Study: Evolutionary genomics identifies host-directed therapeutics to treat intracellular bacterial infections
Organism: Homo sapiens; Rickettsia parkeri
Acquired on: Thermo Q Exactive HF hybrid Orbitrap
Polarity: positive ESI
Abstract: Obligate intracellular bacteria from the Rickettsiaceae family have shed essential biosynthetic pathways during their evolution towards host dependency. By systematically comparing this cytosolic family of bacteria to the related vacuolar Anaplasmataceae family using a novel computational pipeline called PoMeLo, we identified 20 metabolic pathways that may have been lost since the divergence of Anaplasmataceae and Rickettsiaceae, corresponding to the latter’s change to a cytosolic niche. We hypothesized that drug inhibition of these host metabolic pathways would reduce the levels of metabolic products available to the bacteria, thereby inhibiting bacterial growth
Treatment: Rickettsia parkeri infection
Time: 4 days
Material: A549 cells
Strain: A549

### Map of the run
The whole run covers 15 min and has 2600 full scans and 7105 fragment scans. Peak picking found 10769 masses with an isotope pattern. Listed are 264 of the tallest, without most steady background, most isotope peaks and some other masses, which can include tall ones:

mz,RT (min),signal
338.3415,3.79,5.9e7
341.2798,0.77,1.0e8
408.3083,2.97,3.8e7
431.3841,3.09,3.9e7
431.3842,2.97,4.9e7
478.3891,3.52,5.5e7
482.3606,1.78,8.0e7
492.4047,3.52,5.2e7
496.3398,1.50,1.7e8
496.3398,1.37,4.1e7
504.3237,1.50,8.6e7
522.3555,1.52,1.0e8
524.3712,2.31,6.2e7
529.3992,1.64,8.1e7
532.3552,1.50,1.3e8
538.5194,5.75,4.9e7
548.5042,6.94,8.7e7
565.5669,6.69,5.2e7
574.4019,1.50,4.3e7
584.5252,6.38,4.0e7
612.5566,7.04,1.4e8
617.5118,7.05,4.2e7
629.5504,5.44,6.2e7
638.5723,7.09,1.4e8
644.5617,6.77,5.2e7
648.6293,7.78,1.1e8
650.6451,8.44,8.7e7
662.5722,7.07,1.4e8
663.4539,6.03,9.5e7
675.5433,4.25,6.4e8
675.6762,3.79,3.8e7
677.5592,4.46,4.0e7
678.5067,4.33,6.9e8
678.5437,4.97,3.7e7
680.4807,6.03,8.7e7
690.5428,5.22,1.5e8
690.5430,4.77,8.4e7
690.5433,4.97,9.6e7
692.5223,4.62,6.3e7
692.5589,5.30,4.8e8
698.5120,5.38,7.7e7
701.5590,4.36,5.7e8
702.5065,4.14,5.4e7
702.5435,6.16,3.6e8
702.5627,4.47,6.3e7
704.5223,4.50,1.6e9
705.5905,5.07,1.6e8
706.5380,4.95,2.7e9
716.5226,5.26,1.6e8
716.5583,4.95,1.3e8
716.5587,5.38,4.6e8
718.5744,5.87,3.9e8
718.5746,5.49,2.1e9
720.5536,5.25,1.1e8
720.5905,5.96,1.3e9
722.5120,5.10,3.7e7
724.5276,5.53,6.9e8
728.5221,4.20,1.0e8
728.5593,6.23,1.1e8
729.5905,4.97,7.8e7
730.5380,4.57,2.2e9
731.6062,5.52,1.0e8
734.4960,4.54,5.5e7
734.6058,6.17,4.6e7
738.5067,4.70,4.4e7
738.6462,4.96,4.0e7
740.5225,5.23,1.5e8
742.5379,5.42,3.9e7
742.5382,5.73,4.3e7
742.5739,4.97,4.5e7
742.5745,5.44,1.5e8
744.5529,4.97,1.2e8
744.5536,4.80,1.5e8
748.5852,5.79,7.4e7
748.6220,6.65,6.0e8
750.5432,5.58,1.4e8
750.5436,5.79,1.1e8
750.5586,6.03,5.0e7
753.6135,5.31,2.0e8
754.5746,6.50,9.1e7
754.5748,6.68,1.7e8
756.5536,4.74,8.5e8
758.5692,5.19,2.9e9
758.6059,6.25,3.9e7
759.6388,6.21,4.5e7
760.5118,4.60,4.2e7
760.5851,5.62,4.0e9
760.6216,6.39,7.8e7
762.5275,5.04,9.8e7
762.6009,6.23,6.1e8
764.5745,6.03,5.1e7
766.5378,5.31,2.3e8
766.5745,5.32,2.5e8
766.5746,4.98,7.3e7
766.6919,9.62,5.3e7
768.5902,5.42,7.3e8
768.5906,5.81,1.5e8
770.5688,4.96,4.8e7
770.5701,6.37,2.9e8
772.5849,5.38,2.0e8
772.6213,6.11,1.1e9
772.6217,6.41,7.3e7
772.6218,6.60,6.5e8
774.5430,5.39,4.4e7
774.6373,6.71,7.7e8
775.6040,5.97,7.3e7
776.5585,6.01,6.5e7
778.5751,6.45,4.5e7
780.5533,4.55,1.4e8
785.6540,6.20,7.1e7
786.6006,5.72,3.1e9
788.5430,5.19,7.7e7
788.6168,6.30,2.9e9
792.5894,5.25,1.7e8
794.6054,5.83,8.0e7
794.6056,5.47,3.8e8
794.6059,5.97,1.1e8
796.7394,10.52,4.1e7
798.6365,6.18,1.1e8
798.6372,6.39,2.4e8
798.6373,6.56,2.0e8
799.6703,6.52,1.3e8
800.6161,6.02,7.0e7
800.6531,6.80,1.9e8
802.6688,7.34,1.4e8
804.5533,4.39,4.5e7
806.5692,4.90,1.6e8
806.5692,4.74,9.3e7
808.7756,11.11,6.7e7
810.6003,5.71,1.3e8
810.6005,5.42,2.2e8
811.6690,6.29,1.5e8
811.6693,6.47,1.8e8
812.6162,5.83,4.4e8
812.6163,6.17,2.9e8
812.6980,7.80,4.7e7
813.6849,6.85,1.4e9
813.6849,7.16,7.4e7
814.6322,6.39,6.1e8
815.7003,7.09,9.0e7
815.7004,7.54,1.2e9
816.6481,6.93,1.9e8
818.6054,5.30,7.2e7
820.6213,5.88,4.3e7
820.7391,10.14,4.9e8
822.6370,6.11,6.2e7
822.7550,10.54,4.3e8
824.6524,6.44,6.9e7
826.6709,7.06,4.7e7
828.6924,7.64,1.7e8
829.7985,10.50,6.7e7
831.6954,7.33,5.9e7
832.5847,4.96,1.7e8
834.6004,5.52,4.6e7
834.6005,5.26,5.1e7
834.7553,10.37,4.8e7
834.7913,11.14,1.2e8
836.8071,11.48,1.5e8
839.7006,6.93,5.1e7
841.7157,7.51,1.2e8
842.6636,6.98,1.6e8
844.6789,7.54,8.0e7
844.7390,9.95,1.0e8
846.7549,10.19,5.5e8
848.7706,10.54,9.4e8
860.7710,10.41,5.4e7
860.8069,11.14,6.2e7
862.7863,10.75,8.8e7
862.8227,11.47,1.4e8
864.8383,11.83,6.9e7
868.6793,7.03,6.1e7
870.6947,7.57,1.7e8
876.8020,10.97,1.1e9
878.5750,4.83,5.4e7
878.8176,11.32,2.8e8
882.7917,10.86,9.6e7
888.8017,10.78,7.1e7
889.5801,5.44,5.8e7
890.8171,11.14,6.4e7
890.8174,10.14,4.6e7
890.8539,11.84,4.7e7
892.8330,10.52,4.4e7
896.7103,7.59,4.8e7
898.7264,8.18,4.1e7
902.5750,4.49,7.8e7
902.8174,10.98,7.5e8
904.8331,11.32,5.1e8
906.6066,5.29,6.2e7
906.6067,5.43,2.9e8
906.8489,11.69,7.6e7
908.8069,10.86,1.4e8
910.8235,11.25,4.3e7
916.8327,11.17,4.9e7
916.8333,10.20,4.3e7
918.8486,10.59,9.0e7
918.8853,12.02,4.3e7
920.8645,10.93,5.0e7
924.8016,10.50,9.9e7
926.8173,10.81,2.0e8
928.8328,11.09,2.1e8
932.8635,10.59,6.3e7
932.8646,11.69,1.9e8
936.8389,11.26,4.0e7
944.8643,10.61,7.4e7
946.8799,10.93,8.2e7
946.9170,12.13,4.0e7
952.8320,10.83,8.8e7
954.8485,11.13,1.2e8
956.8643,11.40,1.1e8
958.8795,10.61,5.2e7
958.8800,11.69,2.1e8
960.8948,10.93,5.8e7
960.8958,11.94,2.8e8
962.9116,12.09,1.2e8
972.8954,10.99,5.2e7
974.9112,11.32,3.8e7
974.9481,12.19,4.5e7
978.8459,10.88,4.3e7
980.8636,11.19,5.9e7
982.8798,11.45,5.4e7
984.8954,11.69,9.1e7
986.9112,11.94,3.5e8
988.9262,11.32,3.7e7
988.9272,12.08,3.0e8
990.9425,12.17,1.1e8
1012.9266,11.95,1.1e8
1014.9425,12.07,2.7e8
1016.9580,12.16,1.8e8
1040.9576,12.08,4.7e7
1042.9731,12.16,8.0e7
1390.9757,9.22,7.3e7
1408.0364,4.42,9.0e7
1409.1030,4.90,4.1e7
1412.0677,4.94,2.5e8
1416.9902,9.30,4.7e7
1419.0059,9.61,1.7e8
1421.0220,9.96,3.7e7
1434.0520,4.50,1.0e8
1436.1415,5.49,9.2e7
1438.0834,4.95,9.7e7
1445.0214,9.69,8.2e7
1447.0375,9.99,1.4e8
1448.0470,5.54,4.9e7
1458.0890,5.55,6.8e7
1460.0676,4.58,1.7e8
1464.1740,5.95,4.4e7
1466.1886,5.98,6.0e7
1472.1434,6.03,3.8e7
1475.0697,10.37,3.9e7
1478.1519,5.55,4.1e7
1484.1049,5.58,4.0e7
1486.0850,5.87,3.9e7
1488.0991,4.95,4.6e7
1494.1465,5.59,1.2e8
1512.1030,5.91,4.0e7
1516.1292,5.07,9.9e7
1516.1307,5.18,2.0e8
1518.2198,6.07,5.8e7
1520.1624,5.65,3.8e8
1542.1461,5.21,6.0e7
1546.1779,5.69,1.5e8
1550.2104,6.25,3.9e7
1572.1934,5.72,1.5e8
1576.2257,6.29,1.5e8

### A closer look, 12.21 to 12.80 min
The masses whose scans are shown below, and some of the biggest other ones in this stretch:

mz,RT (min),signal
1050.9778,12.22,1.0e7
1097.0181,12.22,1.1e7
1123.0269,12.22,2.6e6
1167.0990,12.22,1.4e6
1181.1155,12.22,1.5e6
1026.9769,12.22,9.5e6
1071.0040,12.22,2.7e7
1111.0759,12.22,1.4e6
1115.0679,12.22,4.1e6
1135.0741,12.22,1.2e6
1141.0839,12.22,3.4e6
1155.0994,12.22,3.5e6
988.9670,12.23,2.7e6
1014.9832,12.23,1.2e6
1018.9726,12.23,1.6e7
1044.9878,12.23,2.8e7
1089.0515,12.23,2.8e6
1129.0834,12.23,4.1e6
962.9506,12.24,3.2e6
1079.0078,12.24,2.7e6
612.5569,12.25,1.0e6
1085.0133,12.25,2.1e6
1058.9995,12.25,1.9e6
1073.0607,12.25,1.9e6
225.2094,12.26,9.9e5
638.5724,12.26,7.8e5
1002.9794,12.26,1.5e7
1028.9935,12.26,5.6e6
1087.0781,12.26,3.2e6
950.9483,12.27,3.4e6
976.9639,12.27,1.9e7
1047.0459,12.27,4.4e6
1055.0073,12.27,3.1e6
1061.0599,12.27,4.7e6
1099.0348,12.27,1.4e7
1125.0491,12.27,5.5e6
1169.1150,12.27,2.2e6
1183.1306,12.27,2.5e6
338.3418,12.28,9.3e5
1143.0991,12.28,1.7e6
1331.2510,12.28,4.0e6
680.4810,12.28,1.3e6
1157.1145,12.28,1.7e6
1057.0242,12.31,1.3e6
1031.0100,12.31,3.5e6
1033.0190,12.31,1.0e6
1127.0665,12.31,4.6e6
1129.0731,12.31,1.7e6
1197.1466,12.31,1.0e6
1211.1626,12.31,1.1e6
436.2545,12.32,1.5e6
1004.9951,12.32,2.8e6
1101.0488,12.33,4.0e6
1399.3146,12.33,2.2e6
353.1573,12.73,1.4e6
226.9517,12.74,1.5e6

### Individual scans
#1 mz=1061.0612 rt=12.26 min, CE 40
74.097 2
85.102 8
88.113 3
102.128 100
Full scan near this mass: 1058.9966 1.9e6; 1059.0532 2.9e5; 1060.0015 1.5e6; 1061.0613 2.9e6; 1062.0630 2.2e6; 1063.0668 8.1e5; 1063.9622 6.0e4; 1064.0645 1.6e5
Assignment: Fragments with one fitting formula: 102.128 C6H16N+, 85.102 C6H13+. No formula scored well. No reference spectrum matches.

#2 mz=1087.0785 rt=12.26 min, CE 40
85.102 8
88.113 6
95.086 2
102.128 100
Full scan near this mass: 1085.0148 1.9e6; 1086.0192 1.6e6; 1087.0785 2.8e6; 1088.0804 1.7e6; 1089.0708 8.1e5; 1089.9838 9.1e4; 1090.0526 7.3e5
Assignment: Fragments with one fitting formula: 102.128 C6H16N+, 88.113 C5H14N+, 85.102 C6H13+. No formula scored well. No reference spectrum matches.

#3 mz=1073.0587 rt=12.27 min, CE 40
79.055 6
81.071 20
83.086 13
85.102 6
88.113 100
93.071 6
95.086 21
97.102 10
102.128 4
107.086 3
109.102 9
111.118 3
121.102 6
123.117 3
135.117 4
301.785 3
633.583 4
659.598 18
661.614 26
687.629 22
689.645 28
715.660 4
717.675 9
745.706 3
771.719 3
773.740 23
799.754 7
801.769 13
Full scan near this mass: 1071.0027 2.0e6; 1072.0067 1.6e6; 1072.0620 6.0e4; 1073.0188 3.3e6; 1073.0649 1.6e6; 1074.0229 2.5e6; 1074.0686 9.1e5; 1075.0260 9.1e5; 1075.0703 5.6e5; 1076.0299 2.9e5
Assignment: Fragments with one fitting formula: 121.102 C9H13+, 109.102 C8H13+, 97.102 C7H13+, 95.086 C7H11+, 93.071 C7H9+, 88.113 C5H14N+, 85.102 C6H13+, 83.086 C6H11+, 81.071 C6H9+, 79.055 C6H7+. No formula scored well. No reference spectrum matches. The spectrum may be mixed.

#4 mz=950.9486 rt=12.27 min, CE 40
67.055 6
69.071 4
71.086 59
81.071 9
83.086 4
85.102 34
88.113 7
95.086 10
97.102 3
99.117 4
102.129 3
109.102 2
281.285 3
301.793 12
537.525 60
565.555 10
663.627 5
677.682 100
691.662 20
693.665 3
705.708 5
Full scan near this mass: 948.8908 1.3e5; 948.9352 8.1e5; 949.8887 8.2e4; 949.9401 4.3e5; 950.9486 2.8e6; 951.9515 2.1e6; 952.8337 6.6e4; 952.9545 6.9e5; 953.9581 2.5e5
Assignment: Ion formula probably C61H124NO5+.

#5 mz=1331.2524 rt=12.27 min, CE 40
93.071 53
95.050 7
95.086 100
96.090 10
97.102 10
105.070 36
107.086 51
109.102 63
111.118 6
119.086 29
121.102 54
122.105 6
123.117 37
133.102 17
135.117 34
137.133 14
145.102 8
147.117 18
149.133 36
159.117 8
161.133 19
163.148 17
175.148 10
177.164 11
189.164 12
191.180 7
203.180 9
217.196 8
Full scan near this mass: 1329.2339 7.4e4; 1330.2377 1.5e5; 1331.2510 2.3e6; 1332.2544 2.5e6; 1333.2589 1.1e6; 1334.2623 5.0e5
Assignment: Fragments with one fitting formula: 145.102 C11H13+, 137.133 C10H17+, 133.102 C10H13+, 123.117 C9H15+, 121.102 C9H13+, 119.086 C9H11+, 111.118 C8H15+, 109.102 C8H13+, 107.086 C8H11+, 105.070 C8H9+, 97.102 C7H13+, 95.086 C7H11+, 95.050 C6H7O+, 93.071 C7H9+. No formula scored well. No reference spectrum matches.

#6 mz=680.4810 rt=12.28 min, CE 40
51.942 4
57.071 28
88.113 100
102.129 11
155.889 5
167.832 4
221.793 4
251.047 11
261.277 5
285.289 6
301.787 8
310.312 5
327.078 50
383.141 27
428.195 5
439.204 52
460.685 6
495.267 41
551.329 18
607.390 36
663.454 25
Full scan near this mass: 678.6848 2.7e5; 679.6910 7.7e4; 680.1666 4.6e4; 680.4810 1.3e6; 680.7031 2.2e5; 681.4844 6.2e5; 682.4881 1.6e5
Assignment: Ion formula probably C42H67NO4P+.

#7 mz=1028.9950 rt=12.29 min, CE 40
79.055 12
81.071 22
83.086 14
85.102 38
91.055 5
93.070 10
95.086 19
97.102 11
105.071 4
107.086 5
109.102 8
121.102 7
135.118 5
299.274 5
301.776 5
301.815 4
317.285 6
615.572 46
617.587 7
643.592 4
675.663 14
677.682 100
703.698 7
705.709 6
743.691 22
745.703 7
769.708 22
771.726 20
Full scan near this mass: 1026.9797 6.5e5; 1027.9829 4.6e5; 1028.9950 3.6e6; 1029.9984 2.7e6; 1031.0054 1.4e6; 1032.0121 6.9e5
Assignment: The ion is C67H130NO5+.

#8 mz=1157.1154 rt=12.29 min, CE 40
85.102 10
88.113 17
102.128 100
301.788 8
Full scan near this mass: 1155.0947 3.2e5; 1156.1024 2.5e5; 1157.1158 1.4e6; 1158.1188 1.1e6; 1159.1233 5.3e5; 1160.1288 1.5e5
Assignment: Ion formula probably C75H146NO6+.
Peaks: 85.102: C6H13+

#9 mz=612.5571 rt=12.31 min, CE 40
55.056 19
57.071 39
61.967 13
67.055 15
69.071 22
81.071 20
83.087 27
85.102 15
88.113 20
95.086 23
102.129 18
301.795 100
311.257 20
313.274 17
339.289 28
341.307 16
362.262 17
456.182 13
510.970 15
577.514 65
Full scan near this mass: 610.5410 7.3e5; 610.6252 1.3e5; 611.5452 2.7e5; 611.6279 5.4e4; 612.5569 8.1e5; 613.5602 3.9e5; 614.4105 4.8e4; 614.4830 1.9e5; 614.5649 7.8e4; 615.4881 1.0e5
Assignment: The ion is C37H74NO5+.

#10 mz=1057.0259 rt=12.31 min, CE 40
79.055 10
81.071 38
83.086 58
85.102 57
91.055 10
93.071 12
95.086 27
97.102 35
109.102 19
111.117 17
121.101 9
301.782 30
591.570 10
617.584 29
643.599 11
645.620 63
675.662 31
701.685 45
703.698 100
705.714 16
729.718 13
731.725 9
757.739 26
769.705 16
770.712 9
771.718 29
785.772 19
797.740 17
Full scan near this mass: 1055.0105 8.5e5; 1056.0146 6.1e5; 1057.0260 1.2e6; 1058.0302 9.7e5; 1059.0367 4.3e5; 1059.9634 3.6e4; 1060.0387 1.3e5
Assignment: Ion formula probably C69H134NO5+.
Peaks: 79.055: C6H7+; 81.071: C6H9+; 83.086: C6H11+; 85.102: C6H13+; 91.055: C7H7+; 93.071: C7H9+; 95.086: C7H11+; 97.102: C7H13+; 109.102: C8H13+; 111.117: C8H15+; 121.101: C9H13+; 645.620: C43H81O3+; 701.685: C47H89O3+; 729.718: C49H93O3+

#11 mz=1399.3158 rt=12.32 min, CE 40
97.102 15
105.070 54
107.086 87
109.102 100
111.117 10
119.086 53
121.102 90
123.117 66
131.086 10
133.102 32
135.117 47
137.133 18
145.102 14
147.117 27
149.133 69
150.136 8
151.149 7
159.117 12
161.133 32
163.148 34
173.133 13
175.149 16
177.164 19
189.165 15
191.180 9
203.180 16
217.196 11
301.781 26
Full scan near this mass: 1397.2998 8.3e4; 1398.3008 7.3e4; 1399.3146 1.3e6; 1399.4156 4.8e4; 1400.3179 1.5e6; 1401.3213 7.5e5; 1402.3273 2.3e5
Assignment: Fragments with one fitting formula: 173.133 C13H17+, 159.117 C12H15+, 137.133 C10H17+, 133.102 C10H13+, 131.086 C10H11+, 123.117 C9H15+, 121.102 C9H13+, 119.086 C9H11+, 111.117 C8H15+, 109.102 C8H13+, 107.086 C8H11+, 105.070 C8H9+, 97.102 C7H13+. No formula scored well. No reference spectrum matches.

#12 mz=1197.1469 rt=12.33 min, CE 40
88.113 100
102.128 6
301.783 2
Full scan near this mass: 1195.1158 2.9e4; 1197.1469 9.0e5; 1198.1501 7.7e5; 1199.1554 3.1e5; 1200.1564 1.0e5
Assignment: Fragments with one fitting formula: 102.128 C6H16N+, 88.113 C5H14N+. No formula scored well. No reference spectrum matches.

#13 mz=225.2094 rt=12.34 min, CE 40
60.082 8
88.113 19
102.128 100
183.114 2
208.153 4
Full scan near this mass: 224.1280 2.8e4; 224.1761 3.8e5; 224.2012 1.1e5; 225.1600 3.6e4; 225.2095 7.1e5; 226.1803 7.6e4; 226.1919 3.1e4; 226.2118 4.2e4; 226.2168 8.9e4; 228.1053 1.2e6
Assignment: Fragments with one fitting formula: 102.128 C6H16N+, 88.113 C5H14N+, 60.082 C3H10N+. No formula scored well. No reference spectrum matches.

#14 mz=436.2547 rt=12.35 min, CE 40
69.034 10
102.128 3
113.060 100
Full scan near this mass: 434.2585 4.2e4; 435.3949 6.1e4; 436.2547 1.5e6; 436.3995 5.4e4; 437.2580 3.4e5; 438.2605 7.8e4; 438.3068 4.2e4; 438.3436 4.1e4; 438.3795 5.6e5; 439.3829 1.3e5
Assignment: [M+NH4]+ of C20H34O9; best candidate, uncertain: C=C(C)C(=O)OCCOCCOCCOCCOCCOCCOC(=O)C(=C)C.
Peaks: 69.034: C4H5O+; 113.060: C6H9O2+
Ranked candidates for C20H34O9 [M+NH4]+: C=C(C)C(=O)OCCOCCOCCOCCOCCOCCOC(=O)C(=C)C: 68%; not listed: 32%

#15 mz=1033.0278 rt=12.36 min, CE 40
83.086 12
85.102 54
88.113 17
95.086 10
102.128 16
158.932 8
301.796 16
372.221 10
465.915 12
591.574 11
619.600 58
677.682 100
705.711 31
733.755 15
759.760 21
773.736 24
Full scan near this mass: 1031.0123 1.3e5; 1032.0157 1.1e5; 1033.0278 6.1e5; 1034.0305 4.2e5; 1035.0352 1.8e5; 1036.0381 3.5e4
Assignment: Fragments with one fitting formula: 102.128 C6H16N+, 95.086 C7H11+, 88.113 C5H14N+, 85.102 C6H13+, 83.086 C6H11+. No formula scored well. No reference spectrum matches.

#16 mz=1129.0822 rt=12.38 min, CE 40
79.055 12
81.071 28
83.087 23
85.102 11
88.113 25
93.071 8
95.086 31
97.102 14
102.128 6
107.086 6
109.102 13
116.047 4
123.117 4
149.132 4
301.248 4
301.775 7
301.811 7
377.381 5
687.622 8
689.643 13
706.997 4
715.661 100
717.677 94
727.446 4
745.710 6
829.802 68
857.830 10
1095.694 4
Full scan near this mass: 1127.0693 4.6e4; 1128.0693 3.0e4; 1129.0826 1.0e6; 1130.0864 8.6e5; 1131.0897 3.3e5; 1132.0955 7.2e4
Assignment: Ion formula probably C73H142NO6+. A better scan would help confirm this.

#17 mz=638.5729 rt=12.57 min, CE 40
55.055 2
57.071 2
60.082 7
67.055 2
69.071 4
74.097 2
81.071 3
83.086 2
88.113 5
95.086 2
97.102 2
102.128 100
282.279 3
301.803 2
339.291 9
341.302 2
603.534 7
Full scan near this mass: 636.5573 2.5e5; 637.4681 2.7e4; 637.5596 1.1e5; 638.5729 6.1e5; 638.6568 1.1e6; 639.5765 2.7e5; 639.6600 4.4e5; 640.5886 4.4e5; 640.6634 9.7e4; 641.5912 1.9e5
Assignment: The ion is C39H76NO5+.
Peaks: 69.071: C5H9+; 339.291: C21H39O3+

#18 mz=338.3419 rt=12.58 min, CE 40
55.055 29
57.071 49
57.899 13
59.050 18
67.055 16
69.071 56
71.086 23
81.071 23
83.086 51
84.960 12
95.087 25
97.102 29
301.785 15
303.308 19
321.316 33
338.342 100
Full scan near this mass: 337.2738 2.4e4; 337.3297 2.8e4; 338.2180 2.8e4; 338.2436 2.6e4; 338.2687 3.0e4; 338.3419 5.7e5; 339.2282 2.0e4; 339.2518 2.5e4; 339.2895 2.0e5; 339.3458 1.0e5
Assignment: The ion is C22H44NO+.
Peaks: 55.055: C4H7+; 57.071: C4H9+; 59.050: C3H7O+; 67.055: C5H7+; 69.071: C5H9+; 71.086: C5H11+; 81.071: C6H9+; 83.086: C6H11+; 95.087: C7H11+; 97.102: C7H13+; 338.342: C22H44NO+ precursor

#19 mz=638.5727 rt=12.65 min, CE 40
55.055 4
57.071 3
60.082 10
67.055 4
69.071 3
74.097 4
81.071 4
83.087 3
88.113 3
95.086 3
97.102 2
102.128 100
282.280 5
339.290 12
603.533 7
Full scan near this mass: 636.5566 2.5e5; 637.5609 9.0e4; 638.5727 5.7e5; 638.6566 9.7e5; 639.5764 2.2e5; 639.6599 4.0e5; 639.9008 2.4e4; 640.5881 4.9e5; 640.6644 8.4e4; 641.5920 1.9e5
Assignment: The ion is C39H76NO5+. Likely class: Glycerolipids.
Peaks: 67.055: C5H7+; 81.071: C6H9+

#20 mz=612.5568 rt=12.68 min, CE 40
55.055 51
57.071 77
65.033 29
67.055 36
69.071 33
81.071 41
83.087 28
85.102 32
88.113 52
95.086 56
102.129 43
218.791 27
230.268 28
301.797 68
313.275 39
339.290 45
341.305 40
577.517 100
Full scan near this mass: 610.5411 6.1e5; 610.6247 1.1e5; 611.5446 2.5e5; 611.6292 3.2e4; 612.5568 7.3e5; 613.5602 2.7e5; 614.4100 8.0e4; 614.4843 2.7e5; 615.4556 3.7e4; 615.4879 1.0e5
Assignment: The ion is C37H74NO5+. Likely class: Glycerolipids.
Peaks: 55.055: C4H7+; 57.071: C4H9+; 67.055: C5H7+; 69.071: C5H9+; 81.071: C6H9+; 83.087: C6H11+; 85.102: C6H13+; 95.086: C7H11+; 313.275: C19H37O3+

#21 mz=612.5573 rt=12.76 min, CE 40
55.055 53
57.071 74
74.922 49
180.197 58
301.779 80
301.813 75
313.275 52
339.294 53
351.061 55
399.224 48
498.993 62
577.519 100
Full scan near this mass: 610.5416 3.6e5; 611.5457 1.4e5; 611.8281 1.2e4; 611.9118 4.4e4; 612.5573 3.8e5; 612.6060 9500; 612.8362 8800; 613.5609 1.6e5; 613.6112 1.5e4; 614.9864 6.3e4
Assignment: The ion is C37H74NO5+. A better scan would help confirm this. Much of the strong signal is not assigned to this ion.

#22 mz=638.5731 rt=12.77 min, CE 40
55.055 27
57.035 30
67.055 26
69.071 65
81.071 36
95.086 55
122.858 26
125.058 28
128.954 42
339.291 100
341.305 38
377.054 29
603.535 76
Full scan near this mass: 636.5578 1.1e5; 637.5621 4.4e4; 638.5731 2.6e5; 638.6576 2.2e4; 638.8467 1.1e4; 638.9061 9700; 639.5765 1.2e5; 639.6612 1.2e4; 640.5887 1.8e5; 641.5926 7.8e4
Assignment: Ion formula probably C39H76NO5+. Likely class: Glycerolipids.
Peaks: 55.055: C4H7+; 57.035: C3H5O+; 67.055: C5H7+; 69.071: C5H9+; 81.071: C6H9+; 95.086: C7H11+; 339.291: C21H39O3+

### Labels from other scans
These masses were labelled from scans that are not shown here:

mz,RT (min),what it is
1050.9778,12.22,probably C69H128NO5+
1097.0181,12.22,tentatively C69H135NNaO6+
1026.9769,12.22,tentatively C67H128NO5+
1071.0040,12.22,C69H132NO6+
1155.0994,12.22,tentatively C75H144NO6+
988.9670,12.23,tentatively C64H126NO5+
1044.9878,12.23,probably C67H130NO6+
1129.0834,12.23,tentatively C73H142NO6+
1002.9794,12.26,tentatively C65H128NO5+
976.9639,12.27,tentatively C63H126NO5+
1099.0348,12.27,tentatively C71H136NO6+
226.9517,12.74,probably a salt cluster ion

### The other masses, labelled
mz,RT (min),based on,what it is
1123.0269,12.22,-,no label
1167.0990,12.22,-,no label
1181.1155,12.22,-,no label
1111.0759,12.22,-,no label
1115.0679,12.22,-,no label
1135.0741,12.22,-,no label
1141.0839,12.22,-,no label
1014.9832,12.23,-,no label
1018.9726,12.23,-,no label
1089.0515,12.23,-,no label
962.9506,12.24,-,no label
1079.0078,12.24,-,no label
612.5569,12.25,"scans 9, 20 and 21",probably C37H74NO5+
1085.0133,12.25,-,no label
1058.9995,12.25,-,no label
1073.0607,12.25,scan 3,no label
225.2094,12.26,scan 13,no label
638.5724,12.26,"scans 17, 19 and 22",C39H76NO5+
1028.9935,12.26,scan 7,probably C67H130NO5+
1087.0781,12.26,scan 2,no label
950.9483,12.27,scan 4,tentatively C61H124NO5+
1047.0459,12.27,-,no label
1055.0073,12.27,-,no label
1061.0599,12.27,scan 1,no label
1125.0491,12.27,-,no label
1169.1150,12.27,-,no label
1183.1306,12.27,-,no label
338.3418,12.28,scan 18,C22H44NO+
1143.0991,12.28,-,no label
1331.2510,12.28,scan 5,no label
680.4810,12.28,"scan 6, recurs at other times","tentatively C42H67NO4P+ (perhaps background, or a peak's tail)"
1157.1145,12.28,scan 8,tentatively C75H146NO6+
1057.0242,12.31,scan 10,tentatively C69H134NO5+
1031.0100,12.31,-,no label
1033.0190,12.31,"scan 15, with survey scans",probably an isotope peak of 1031.0100
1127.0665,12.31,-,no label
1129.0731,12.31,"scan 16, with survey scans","probably an isotope peak of 1127.0665, and not the ion that its scan alone suggests"
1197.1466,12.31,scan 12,no label
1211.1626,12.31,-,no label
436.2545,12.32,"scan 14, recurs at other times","tentatively C=C(C)C(=O)OCCOCCOCCOCCOCCOCCOC(=O)C(=C)C, C20H34O9 [M+NH4]+, usually a lab contaminant (perhaps background, or a peak's tail)"
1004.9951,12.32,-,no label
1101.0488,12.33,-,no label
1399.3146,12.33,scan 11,no label
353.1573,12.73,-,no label